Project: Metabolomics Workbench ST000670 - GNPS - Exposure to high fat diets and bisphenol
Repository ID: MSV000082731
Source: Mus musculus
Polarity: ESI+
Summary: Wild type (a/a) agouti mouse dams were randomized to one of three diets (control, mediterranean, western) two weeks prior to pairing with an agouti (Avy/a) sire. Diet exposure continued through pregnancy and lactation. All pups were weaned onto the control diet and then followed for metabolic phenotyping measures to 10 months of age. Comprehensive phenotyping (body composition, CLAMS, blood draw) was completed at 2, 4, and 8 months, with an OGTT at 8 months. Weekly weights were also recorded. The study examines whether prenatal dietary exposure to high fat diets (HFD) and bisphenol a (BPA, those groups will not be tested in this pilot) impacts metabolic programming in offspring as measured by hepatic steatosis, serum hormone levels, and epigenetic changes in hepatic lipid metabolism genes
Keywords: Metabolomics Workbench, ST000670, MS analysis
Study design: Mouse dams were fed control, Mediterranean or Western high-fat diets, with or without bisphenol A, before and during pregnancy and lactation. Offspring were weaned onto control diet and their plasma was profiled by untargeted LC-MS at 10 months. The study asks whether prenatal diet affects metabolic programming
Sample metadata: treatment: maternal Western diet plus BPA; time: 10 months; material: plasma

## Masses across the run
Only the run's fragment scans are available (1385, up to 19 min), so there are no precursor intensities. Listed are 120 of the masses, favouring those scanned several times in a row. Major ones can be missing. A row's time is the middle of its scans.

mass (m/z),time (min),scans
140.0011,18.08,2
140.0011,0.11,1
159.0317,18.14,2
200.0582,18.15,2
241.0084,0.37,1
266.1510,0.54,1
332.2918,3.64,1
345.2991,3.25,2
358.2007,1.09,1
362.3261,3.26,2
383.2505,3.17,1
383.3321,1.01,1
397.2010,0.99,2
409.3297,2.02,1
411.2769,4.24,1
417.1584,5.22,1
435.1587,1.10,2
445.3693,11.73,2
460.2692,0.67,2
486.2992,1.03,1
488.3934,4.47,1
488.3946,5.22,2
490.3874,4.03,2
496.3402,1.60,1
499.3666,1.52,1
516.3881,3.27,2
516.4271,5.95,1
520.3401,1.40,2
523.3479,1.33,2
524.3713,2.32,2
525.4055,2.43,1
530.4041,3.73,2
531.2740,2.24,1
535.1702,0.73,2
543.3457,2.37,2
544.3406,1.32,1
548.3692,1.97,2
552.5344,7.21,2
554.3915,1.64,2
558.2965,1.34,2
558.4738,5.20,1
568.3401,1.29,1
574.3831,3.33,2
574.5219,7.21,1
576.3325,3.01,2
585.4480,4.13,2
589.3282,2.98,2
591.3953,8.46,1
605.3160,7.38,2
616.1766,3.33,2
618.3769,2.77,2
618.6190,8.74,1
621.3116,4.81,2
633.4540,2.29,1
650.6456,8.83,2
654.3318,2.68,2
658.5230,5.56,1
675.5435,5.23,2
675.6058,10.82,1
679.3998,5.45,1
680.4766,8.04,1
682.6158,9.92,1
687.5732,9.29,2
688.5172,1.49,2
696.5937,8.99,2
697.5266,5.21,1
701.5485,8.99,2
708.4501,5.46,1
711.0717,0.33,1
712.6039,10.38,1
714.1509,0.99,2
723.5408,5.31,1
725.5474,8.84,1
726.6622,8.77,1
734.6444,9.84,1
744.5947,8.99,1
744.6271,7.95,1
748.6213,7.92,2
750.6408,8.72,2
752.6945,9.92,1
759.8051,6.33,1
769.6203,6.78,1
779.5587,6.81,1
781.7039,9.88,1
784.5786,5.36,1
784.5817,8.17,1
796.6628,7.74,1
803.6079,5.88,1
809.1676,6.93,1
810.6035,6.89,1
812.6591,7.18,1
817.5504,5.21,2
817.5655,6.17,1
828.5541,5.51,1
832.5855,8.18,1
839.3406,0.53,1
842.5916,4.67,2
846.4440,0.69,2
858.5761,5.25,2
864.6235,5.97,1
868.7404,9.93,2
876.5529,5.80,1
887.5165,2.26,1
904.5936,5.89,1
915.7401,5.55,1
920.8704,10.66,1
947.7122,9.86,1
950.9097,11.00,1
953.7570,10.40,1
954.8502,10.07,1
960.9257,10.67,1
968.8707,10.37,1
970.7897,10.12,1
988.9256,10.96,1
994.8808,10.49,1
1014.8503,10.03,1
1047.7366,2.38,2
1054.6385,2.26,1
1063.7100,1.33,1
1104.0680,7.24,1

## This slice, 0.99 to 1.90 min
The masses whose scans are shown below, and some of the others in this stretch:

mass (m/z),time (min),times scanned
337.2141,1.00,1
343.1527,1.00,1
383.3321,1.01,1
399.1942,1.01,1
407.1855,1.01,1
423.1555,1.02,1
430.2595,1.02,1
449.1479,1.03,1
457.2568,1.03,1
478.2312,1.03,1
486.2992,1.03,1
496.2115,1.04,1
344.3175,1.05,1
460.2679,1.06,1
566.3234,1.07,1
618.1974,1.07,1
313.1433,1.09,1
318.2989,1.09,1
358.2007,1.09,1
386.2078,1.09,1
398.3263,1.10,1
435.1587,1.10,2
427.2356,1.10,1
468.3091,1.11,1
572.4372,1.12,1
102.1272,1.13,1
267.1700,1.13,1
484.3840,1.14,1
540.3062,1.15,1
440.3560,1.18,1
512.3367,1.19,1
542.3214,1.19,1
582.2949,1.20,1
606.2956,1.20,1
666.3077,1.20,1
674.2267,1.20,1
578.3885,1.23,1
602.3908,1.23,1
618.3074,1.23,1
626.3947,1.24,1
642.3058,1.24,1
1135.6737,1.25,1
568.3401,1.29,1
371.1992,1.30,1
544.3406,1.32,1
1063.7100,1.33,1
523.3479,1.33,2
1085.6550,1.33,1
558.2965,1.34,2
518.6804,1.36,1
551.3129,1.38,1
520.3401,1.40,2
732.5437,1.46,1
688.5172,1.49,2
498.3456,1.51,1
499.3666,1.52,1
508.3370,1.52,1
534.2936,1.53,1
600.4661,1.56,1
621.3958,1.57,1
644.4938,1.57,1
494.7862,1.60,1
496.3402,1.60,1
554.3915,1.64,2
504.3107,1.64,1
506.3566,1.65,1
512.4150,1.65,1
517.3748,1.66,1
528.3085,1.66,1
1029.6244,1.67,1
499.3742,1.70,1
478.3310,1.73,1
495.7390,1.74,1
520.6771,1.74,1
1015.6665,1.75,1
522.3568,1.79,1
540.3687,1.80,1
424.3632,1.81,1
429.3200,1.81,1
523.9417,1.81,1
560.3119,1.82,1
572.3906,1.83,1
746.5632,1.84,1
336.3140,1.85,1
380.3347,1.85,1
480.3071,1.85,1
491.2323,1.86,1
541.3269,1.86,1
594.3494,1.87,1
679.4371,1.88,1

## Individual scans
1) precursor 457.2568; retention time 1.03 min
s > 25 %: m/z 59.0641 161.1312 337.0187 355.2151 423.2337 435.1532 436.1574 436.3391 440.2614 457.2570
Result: Unknown.

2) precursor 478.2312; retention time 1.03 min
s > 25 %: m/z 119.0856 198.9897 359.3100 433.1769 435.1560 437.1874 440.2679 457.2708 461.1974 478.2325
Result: Low-mass fragments fit 119.0856 C9H11+.

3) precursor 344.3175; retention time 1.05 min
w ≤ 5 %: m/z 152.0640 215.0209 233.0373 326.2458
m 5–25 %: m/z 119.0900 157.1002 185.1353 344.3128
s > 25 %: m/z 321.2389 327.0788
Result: Best ion formula, uncertain: C20H42NO3+. This scan alone may not settle the call. Much of the strong signal is not assigned to this ion.

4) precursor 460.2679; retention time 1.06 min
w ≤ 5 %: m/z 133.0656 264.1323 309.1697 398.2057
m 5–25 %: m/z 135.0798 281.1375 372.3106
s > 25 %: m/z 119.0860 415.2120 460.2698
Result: Best ion formula, uncertain: C26H38NO6+.
Peak formulas, by exact mass:
- m/z 119.0860 C9H11+
- m/z 135.0798 C9H11O+
- m/z 281.1375 C15H21O5+ (C11H17NO lost)
- m/z 415.2120 C24H31O6+ (C2H7N lost)
- m/z 460.2698 precursor

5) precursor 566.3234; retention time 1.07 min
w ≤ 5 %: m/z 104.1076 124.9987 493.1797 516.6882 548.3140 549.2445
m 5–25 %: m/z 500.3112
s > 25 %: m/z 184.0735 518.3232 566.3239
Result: Ion C28H50NNaO7P+, likely [M+Na]+ of C28H50NO7P; structure open. Likely class: Glycerophospholipids. This scan alone may not settle the call.

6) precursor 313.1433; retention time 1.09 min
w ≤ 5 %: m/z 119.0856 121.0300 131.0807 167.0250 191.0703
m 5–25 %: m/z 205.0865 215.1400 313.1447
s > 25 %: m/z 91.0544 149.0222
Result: [M+H]+ of C19H20O4; probably Benzyl butyl phthalate, CCCCOC(=O)c1ccccc1C(=O)OCc1ccccc1 or a near isomer. Likely class: Benzene and substituted derivatives.
Chance of each structure for C19H20O4 [M+H]+:
- Benzyl butyl phthalate, CCCCOC(=O)c1ccccc1C(=O)OCc1ccccc1: 0.45
- something else: 0.55
Peak formulas, by exact mass:
- m/z 91.0544 C7H7+
- m/z 149.0222 C8H5O3+ (C11H16O lost)
- m/z 205.0865 C12H13O3+ (C7H8O lost)
- m/z 313.1447 precursor

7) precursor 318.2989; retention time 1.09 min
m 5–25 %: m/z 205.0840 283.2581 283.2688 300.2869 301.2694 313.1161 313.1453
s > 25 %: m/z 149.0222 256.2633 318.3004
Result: Composition C18H40NO3+; not identified further. This scan alone may not settle the call.

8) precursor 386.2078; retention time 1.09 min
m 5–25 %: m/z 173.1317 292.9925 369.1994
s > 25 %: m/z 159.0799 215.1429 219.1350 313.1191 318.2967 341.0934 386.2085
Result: Best ion formula, uncertain: C21H28N3O4+. This scan alone may not settle the call.
Peak formulas, by exact mass:
- m/z 159.0799 C11H11O+
- m/z 173.1317 C13H17+
- m/z 215.1429 C15H19O+ (C6H9N3O3 lost)
- m/z 219.1350 C9H19N2O4+ (C12H9N lost)
- m/z 313.1191 C17H17N2O4+ (C4H11N lost)
- m/z 386.2085 precursor

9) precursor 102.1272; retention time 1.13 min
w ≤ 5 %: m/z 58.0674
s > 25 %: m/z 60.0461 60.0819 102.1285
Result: Ion C6H16N+, likely [M+H]+ of C6H15N; structure open.

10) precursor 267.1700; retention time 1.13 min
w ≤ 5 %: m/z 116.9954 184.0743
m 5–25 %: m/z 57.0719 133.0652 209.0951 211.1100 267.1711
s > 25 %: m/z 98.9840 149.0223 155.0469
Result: Likely Tributyl phosphate, CCCCOP(=O)(OCCCC)OCCCC (C12H27O4P, [M+H]+). Likely class: Organic phosphoric acids and derivatives.
Chance of each structure for C12H27O4P [M+H]+:
- Tributyl phosphate, CCCCOP(=O)(OCCCC)OCCCC: 0.74
- Triisobutyl phosphate, CC(C)COP(=O)(OCC(C)C)OCC(C)C: 0.04
- something else: 0.22
Peak formulas, by exact mass:
- m/z 98.9840 H4O4P+ (C12H24 lost)
- m/z 155.0469 C4H12O4P+ (C8H16 lost)
- m/z 209.0951 C8H18O4P+ (C4H10 lost)
- m/z 211.1100 C8H20O4P+ (C4H8 lost)
- m/z 267.1711 precursor

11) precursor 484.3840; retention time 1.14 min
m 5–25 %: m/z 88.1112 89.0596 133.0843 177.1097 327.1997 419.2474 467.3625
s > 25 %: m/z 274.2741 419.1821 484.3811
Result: Best ion formula, uncertain: C24H54NO8+. This scan alone may not settle the call.

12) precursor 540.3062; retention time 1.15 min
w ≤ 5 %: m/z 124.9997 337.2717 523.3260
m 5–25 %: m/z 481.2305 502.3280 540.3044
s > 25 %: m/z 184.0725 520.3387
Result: Best ion formula, uncertain: C26H48NNaO7P+. Likely class: Glycerophospholipids.
Peak formulas, by exact mass:
- m/z 481.2305 C23H39NaO7P+ (C3H9N lost)
- m/z 540.3044 precursor

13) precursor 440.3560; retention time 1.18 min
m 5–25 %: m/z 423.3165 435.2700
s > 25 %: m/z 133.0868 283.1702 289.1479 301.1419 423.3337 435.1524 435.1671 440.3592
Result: Best ion formula, uncertain: C22H50NO7+. This scan alone may not settle the call.

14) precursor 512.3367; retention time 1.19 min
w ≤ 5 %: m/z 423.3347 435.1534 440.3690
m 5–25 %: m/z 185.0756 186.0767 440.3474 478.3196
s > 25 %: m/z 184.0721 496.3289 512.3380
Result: Best ion formula, uncertain: C24H51NO8P+. Much of the strong signal is not assigned to this ion.

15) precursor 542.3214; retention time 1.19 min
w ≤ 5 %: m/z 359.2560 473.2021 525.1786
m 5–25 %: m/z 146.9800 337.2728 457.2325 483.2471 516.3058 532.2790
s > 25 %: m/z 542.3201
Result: Ion C26H50NNaO7P+, likely [M+Na]+ of C26H50NO7P; structure open. Likely class: Glycerophospholipids.
Peak formulas, by exact mass:
- m/z 457.2325 C21H39NaO7P+ (C5H11N lost)
- m/z 483.2471 C23H41NaO7P+ (C3H9N lost)
- m/z 542.3201 precursor

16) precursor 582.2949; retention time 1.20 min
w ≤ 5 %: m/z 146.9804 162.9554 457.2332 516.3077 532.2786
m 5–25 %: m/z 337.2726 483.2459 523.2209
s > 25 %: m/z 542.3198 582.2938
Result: A weak lead: LPC 20:4, C28H50NO7P, [M+K]+. This ion alone may not settle the call.
Peak formulas, by exact mass:
- m/z 162.9554 C2H5KO4P+
- m/z 337.2726 C21H37O3+
- m/z 483.2459 C27H41KO3P+
- m/z 523.2209 C25H41KO7P+ (C3H9N lost)
- m/z 532.2786 C24H48KNO7P+ (C4H2 lost)
- m/z 542.3198 C28H49NO7P+ (HK lost)
- m/z 582.2938 precursor

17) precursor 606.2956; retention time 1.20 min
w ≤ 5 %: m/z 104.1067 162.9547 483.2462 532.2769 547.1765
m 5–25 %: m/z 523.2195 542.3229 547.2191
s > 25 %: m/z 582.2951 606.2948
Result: Best ion formula, uncertain: C30H50KNO7P+. This ion alone may not settle the call.
Peak formulas, by exact mass:
- m/z 104.1067 C5H14NO+
- m/z 483.2462 C27H41KO3P+ (C3H9NO4 lost)
- m/z 523.2195 C25H41KO7P+ (C5H9N lost)
- m/z 547.2191 C27H41KO7P+ (C3H9N lost)
- m/z 606.2948 precursor

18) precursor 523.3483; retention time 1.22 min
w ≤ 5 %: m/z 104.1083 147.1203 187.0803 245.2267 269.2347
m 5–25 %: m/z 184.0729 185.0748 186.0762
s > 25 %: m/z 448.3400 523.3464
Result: Best ion formula, uncertain: C25H52N2O7P+. This scan alone may not settle the call.

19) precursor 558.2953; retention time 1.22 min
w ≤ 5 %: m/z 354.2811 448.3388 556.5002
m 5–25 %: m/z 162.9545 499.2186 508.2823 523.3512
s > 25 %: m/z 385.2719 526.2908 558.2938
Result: Best ion formula, uncertain: C26H50KNO7P+. This ion alone may not settle the call.
Peak formulas, by exact mass:
- m/z 162.9545 C2H5KO4P+
- m/z 499.2186 C23H41KO7P+ (C3H9N lost)
- m/z 508.2823 C22H48KNO7P+ (C4H2 lost)
- m/z 558.2938 precursor

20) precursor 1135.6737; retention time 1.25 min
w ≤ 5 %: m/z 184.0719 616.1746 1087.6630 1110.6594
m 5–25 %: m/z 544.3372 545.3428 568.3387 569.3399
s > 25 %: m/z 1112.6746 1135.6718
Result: Composition C60H101N2O14P2+; not identified further. This ion alone may not settle the call.

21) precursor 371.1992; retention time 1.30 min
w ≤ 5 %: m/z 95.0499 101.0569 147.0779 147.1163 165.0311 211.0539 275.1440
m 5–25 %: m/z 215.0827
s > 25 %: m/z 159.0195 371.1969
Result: Likely metal adduct ion.

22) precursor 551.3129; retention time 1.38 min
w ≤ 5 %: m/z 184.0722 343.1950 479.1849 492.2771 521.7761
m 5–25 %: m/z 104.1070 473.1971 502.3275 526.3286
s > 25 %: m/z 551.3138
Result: Low-mass fragments fit 104.1070 C5H14NO+. Often a marker: 104.1070 (choline); isomers are possible.

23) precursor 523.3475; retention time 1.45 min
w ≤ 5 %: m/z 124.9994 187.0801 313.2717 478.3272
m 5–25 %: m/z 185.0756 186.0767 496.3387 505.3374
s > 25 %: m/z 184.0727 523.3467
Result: Precursor loses H2O to 505.3374, HCN to 496.3387.

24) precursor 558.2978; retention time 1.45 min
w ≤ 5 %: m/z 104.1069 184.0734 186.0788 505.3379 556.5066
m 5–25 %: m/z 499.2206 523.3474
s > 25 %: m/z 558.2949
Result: A weak lead: LPC 18:2, C26H50NO7P, [M+K]+. This ion alone may not settle the call.
Peak formulas, by exact mass:
- m/z 104.1069 C5H14NO+
- m/z 499.2206 C23H41KO7P+ (C3H9N lost)
- m/z 558.2949 precursor

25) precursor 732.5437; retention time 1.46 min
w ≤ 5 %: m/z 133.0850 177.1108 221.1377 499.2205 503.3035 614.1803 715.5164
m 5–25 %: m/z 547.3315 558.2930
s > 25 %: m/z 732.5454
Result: Ion C36H78NO13+, likely [M+NH4]+ of C36H74O13; structure open. Likely class: Organooxygen compounds.
Chance of each structure for C36H74O13 [M+NH4]+:
- CCCCCCCCCCCCOCCOCCOCCOCCOCCOCCOCCOCCOCCOCCOCCOCCO: 0.34
- CCCCCCCCCCC(C)OCCOCCOCCOCCOCCOCCOCCOCCOCCOCCOCCOCCO (in silico): 0.04
- something else: 0.62
Peak formulas, by exact mass:
- m/z 133.0850 C6H13O3+
- m/z 177.1108 C8H17O4+
- m/z 221.1377 C10H21O5+
- m/z 503.3035 C22H47O12+
- m/z 547.3315 C24H51O13+ (C12H27N lost)
- m/z 715.5164 C36H75O13+ (NH3 lost)
- m/z 732.5454 precursor

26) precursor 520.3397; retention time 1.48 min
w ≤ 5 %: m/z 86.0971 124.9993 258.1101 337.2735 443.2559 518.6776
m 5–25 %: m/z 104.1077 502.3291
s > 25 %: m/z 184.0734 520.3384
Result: Comes out with scan 24, and the two masses fit one molecule, C26H50NO7P, as [M+K]+ there and [M+H]+ here. Level 3: LPC 18:2 | C26H50NO7P | [M+H]+. The chain is known only by its carbons and double bonds.
Peak formulas, by exact mass:
- m/z 104.1077 C5H14NO+
- m/z 124.9993 C2H6O4P+
- m/z 184.0734 C5H15NO4P+
- m/z 502.3291 C26H49NO6P+ (H2O lost)
- m/z 520.3384 precursor

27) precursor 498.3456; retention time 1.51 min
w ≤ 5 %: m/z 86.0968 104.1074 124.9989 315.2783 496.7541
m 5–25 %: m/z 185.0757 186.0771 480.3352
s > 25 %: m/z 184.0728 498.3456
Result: Best ion formula, uncertain: C24H51NO7P+. What was isolated is the M+2 isotope of that ion.

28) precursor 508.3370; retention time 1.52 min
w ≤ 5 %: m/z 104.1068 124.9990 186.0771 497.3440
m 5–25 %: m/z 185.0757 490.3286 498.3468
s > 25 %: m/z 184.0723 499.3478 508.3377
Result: Best ion formula, uncertain: C25H51NO7P+.

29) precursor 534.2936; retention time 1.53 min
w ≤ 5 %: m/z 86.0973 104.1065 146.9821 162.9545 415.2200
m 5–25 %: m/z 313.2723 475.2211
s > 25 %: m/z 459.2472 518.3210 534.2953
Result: Best ion formula, uncertain: C24H50KNO7P+.

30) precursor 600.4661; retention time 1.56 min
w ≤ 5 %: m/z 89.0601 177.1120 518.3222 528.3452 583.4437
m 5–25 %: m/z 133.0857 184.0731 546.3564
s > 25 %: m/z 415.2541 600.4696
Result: Tentatively Polidocanol, CCCCCCCCCCCCOCCOCCOCCOCCOCCOCCOCCOCCOCCO or a related isomer (C30H62O10, [M+NH4]+). Likely class: Organooxygen compounds.
Peak formulas, by exact mass:
- m/z 89.0601 C4H9O2+
- m/z 133.0857 C6H13O3+
- m/z 177.1120 C8H17O4+
- m/z 415.2541 C18H39O10+ (C12H27N lost)
- m/z 583.4437 C30H63O10+ (NH3 lost)
- m/z 600.4696 precursor

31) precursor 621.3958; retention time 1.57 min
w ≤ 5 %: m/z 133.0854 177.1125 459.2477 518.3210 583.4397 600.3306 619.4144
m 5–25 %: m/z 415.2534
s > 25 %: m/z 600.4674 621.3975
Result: Elutes with scan 30, and together they fit one molecule, C30H62O10, as [M+NH4]+ there and [M+K]+ here. So this ion is probably C30H62KO10+.

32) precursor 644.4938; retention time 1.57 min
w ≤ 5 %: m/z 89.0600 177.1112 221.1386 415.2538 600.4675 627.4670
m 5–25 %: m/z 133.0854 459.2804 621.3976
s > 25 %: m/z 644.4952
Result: Best ion formula, uncertain: C32H70NO11+. Likely class: Organooxygen compounds.
Chance of each structure for C32H66O11 [M+NH4]+:
- CCCCCCCCCCCCOCCOCCOCCOCCOCCOCCOCCOCCOCCOCCO: 0.25
- CCCCCCCCCCC(C)OCCOCCOCCOCCOCCOCCOCCOCCOCCOCCO (in silico): 0.04
- something else: 0.71
Peak formulas, by exact mass:
- m/z 89.0600 C4H9O2+
- m/z 133.0854 C6H13O3+
- m/z 177.1112 C8H17O4+
- m/z 221.1386 C10H21O5+
- m/z 415.2538 C18H39O10+
- m/z 459.2804 C20H43O11+ (C12H27N lost)
- m/z 627.4670 C32H67O11+ (NH3 lost)
- m/z 644.4952 precursor

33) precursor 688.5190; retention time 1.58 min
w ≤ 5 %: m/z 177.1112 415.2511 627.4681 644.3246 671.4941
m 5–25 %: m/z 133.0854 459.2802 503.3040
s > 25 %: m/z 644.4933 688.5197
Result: Best ion formula, uncertain: C34H74NO12+. This scan alone may not settle the call.

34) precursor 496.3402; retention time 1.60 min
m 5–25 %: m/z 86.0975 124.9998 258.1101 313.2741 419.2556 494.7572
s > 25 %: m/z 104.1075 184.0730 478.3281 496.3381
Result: [M+H]+ of LPC 16:0, C24H50NO7P (rule-based lipid annotation). Branching and the place of the chain on the backbone are not determined.
Peak formulas, by exact mass:
- m/z 86.0975 C5H12N+
- m/z 104.1075 C5H14NO+
- m/z 124.9998 C2H6O4P+
- m/z 184.0730 C5H15NO4P+
- m/z 258.1101 C8H21NO6P+
- m/z 313.2741 C19H37O3+ (C5H14NO4P lost)
- m/z 419.2556 C21H40O6P+
- m/z 478.3281 C24H49NO6P+ (H2O lost)
- m/z 496.3381 precursor

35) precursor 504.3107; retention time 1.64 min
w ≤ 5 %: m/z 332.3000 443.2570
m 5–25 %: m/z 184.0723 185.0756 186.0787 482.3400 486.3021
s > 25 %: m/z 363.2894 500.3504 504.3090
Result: Best ion formula, uncertain: C25H47NO7P+.

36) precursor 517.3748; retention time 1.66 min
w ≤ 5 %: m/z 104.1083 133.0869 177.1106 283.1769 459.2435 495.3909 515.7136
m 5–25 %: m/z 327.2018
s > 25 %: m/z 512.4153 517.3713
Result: Composition C26H54NaO8+; not identified further. This ion alone may not settle the call.

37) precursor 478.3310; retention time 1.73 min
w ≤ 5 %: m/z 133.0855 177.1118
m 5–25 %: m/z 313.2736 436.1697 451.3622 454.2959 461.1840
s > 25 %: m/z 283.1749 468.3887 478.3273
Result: Best ion formula, uncertain: C24H49NO6P+. This ion alone may not settle the call. Much of the strong signal is not assigned to this ion.

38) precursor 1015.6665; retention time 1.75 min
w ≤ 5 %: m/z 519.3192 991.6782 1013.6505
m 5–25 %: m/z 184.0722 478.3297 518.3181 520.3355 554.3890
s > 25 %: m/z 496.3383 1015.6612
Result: Best ion formula, uncertain: C48H100N2NaO14P2+. What was isolated is the M+2 isotope of that ion.

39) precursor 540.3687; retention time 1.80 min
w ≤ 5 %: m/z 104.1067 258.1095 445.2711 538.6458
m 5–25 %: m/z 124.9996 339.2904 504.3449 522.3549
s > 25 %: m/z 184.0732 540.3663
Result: A weak lead: LPC 18:0;O, C26H54NO8P, [M+H]+. This scan alone may not settle the call.
Peak formulas, by exact mass:
- m/z 104.1067 C5H14NO+
- m/z 124.9996 C2H6O4P+
- m/z 184.0732 C5H15NO4P+
- m/z 339.2904 C21H39O3+
- m/z 504.3449 C26H51NO6P+ (2 H2O lost)
- m/z 522.3549 C26H53NO7P+ (H2O lost)
- m/z 540.3663 precursor

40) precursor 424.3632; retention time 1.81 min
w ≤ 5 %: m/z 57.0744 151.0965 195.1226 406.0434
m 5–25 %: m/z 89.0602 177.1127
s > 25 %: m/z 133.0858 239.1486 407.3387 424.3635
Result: [M+NH4]+ of C22H46O6; probably Laureth-5, CCCCCCCCCCCCOCCOCCOCCOCCOCCO or a near isomer. Likely class: Organooxygen compounds.
Peak formulas, by exact mass:
- m/z 151.0965 C6H15O4+
- m/z 195.1226 C8H19O5+
- m/z 239.1486 C10H23O6+ (C12H27N lost)
- m/z 407.3387 C22H47O6+ (NH3 lost)
- m/z 424.3635 precursor

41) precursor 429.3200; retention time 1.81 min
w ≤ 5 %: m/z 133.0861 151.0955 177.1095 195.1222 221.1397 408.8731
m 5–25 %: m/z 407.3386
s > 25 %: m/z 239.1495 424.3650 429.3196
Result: Comes out with scan 40, and the two masses fit one molecule, C22H46O6, as [M+NH4]+ there and [M+Na]+ here. That would make the ion C22H46NaO6+.

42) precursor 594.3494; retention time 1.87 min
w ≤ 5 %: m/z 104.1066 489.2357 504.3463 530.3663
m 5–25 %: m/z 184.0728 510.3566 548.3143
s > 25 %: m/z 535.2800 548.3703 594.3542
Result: Composition C30H54NNaO7P+; not identified further. This scan alone may not settle the call.

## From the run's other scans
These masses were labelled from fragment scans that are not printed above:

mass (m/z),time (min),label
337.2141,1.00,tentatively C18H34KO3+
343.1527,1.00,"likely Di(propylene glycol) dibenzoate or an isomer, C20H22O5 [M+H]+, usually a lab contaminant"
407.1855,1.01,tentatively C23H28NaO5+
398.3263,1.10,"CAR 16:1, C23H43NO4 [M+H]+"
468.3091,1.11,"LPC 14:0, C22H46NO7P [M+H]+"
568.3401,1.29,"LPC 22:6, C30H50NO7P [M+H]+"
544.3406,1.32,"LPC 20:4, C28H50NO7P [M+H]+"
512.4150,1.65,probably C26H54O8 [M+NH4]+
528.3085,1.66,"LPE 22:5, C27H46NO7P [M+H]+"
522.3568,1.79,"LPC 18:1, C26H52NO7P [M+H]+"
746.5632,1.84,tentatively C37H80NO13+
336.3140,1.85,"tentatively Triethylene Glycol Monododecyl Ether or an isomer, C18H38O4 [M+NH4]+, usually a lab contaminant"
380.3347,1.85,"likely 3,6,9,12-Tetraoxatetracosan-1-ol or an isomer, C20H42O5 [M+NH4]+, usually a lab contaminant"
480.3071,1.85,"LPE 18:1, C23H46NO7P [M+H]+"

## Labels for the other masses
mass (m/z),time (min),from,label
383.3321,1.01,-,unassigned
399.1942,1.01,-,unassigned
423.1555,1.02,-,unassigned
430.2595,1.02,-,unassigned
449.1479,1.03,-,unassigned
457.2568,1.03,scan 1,unassigned
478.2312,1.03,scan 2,unassigned
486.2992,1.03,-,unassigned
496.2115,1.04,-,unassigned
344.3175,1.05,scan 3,tentatively C20H42NO3+ (the spectrum may be mixed)
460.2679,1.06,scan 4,tentatively C26H38NO6+
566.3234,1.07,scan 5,probably C28H50NO7P [M+Na]+
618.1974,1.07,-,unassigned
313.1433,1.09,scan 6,"likely Benzyl butyl phthalate or an isomer, C19H20O4 [M+H]+, usually a lab contaminant"
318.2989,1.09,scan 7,probably C18H40NO3+
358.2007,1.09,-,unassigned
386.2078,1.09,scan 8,tentatively C21H28N3O4+
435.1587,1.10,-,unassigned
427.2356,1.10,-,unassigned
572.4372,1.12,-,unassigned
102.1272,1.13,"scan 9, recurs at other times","probably C6H15N [M+H]+ (perhaps background, or a peak's tail)"
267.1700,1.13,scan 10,"likely Tributyl phosphate, C12H27O4P [M+H]+, usually a lab contaminant"
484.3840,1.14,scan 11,tentatively C24H54NO8+
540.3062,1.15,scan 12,tentatively C26H48NNaO7P+
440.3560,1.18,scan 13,tentatively C22H50NO7+
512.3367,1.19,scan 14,tentatively C24H51NO8P+ (the spectrum may be mixed)
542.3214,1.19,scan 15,probably C26H50NO7P [M+Na]+
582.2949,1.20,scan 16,"tentatively LPC 20:4, C28H50NO7P [M+K]+"
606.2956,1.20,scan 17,tentatively C30H50KNO7P+
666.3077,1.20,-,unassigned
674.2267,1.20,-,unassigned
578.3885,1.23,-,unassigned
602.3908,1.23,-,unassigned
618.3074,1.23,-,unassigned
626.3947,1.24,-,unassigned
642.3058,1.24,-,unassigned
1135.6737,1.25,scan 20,probably C60H101N2O14P2+
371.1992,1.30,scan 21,probably a metal adduct ion
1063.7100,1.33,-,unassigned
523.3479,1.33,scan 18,tentatively C25H52N2O7P+
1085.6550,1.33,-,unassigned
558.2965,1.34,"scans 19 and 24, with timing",probably [M+K]+ of the molecule that gives 520.3401 (LPC 18:2)
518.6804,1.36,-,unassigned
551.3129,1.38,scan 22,unassigned
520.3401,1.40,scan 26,"LPC 18:2, C26H50NO7P [M+H]+"
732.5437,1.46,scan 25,probably C36H74O13 [M+NH4]+
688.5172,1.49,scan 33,tentatively C34H74NO12+
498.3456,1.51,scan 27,perhaps an isotope peak of C24H51NO7P+
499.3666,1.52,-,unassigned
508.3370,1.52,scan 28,tentatively C25H51NO7P+
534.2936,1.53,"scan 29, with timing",probably [M+K]+ of the molecule that gives 496.3402 (LPC 16:0)
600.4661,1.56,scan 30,"tentatively Polidocanol or an isomer, C30H62O10 [M+NH4]+, usually a lab contaminant"
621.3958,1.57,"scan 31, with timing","probably [M+K]+ of the molecule that gives 600.4661 (tentatively Polidocanol or an isomer), usually a lab contaminant"
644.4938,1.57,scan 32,tentatively C32H70NO11+
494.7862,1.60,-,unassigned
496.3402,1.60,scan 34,"LPC 16:0, C24H50NO7P [M+H]+"
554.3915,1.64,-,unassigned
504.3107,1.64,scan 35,tentatively C25H47NO7P+
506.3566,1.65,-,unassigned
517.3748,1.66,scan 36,probably C26H54NaO8+
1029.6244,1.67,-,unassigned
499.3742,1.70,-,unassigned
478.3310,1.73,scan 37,tentatively C24H49NO6P+ (the spectrum may be mixed)
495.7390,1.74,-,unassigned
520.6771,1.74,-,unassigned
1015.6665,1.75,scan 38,perhaps an isotope peak of C48H100N2NaO14P2+
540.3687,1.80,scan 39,"tentatively LPC 18:0;O, C26H54NO8P [M+H]+"
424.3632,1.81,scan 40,"likely Laureth-5 or an isomer, C22H46O6 [M+NH4]+, usually a lab contaminant"
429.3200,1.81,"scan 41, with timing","probably [M+Na]+ of the molecule that gives 424.3632 (likely Laureth-5 or an isomer), usually a lab contaminant"
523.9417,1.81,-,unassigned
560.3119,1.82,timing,probably [M+K]+ of the molecule that gives 522.3568 (LPC 18:1)
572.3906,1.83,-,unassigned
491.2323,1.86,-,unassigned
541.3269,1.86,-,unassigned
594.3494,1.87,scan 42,probably C30H54NNaO7P+
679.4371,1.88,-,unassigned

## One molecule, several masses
- At 1.40 min, 2 masses probably come from one molecule, LPC 18:2 (C26H50NO7P): 520.3401 [M+H]+ and 558.2965 [M+K]+.
- At 1.56 min, 2 masses probably come from one molecule, tentatively Polidocanol or an isomer (C30H62O10), usually a lab contaminant: 600.4661 [M+NH4]+ and 621.3958 [M+K]+.
- At 1.60 min, 2 masses probably come from one molecule, LPC 16:0 (C24H50NO7P): 496.3402 [M+H]+ and 534.2936 [M+K]+.
- At 1.79 min, 2 masses probably come from one molecule, LPC 18:1 (C26H52NO7P): 522.3568 [M+H]+ and 560.3119 [M+K]+.
- At 1.81 min, 2 masses probably come from one molecule, likely Laureth-5 or an isomer (C22H46O6), usually a lab contaminant: 424.3632 [M+NH4]+ and 429.3200 [M+Na]+.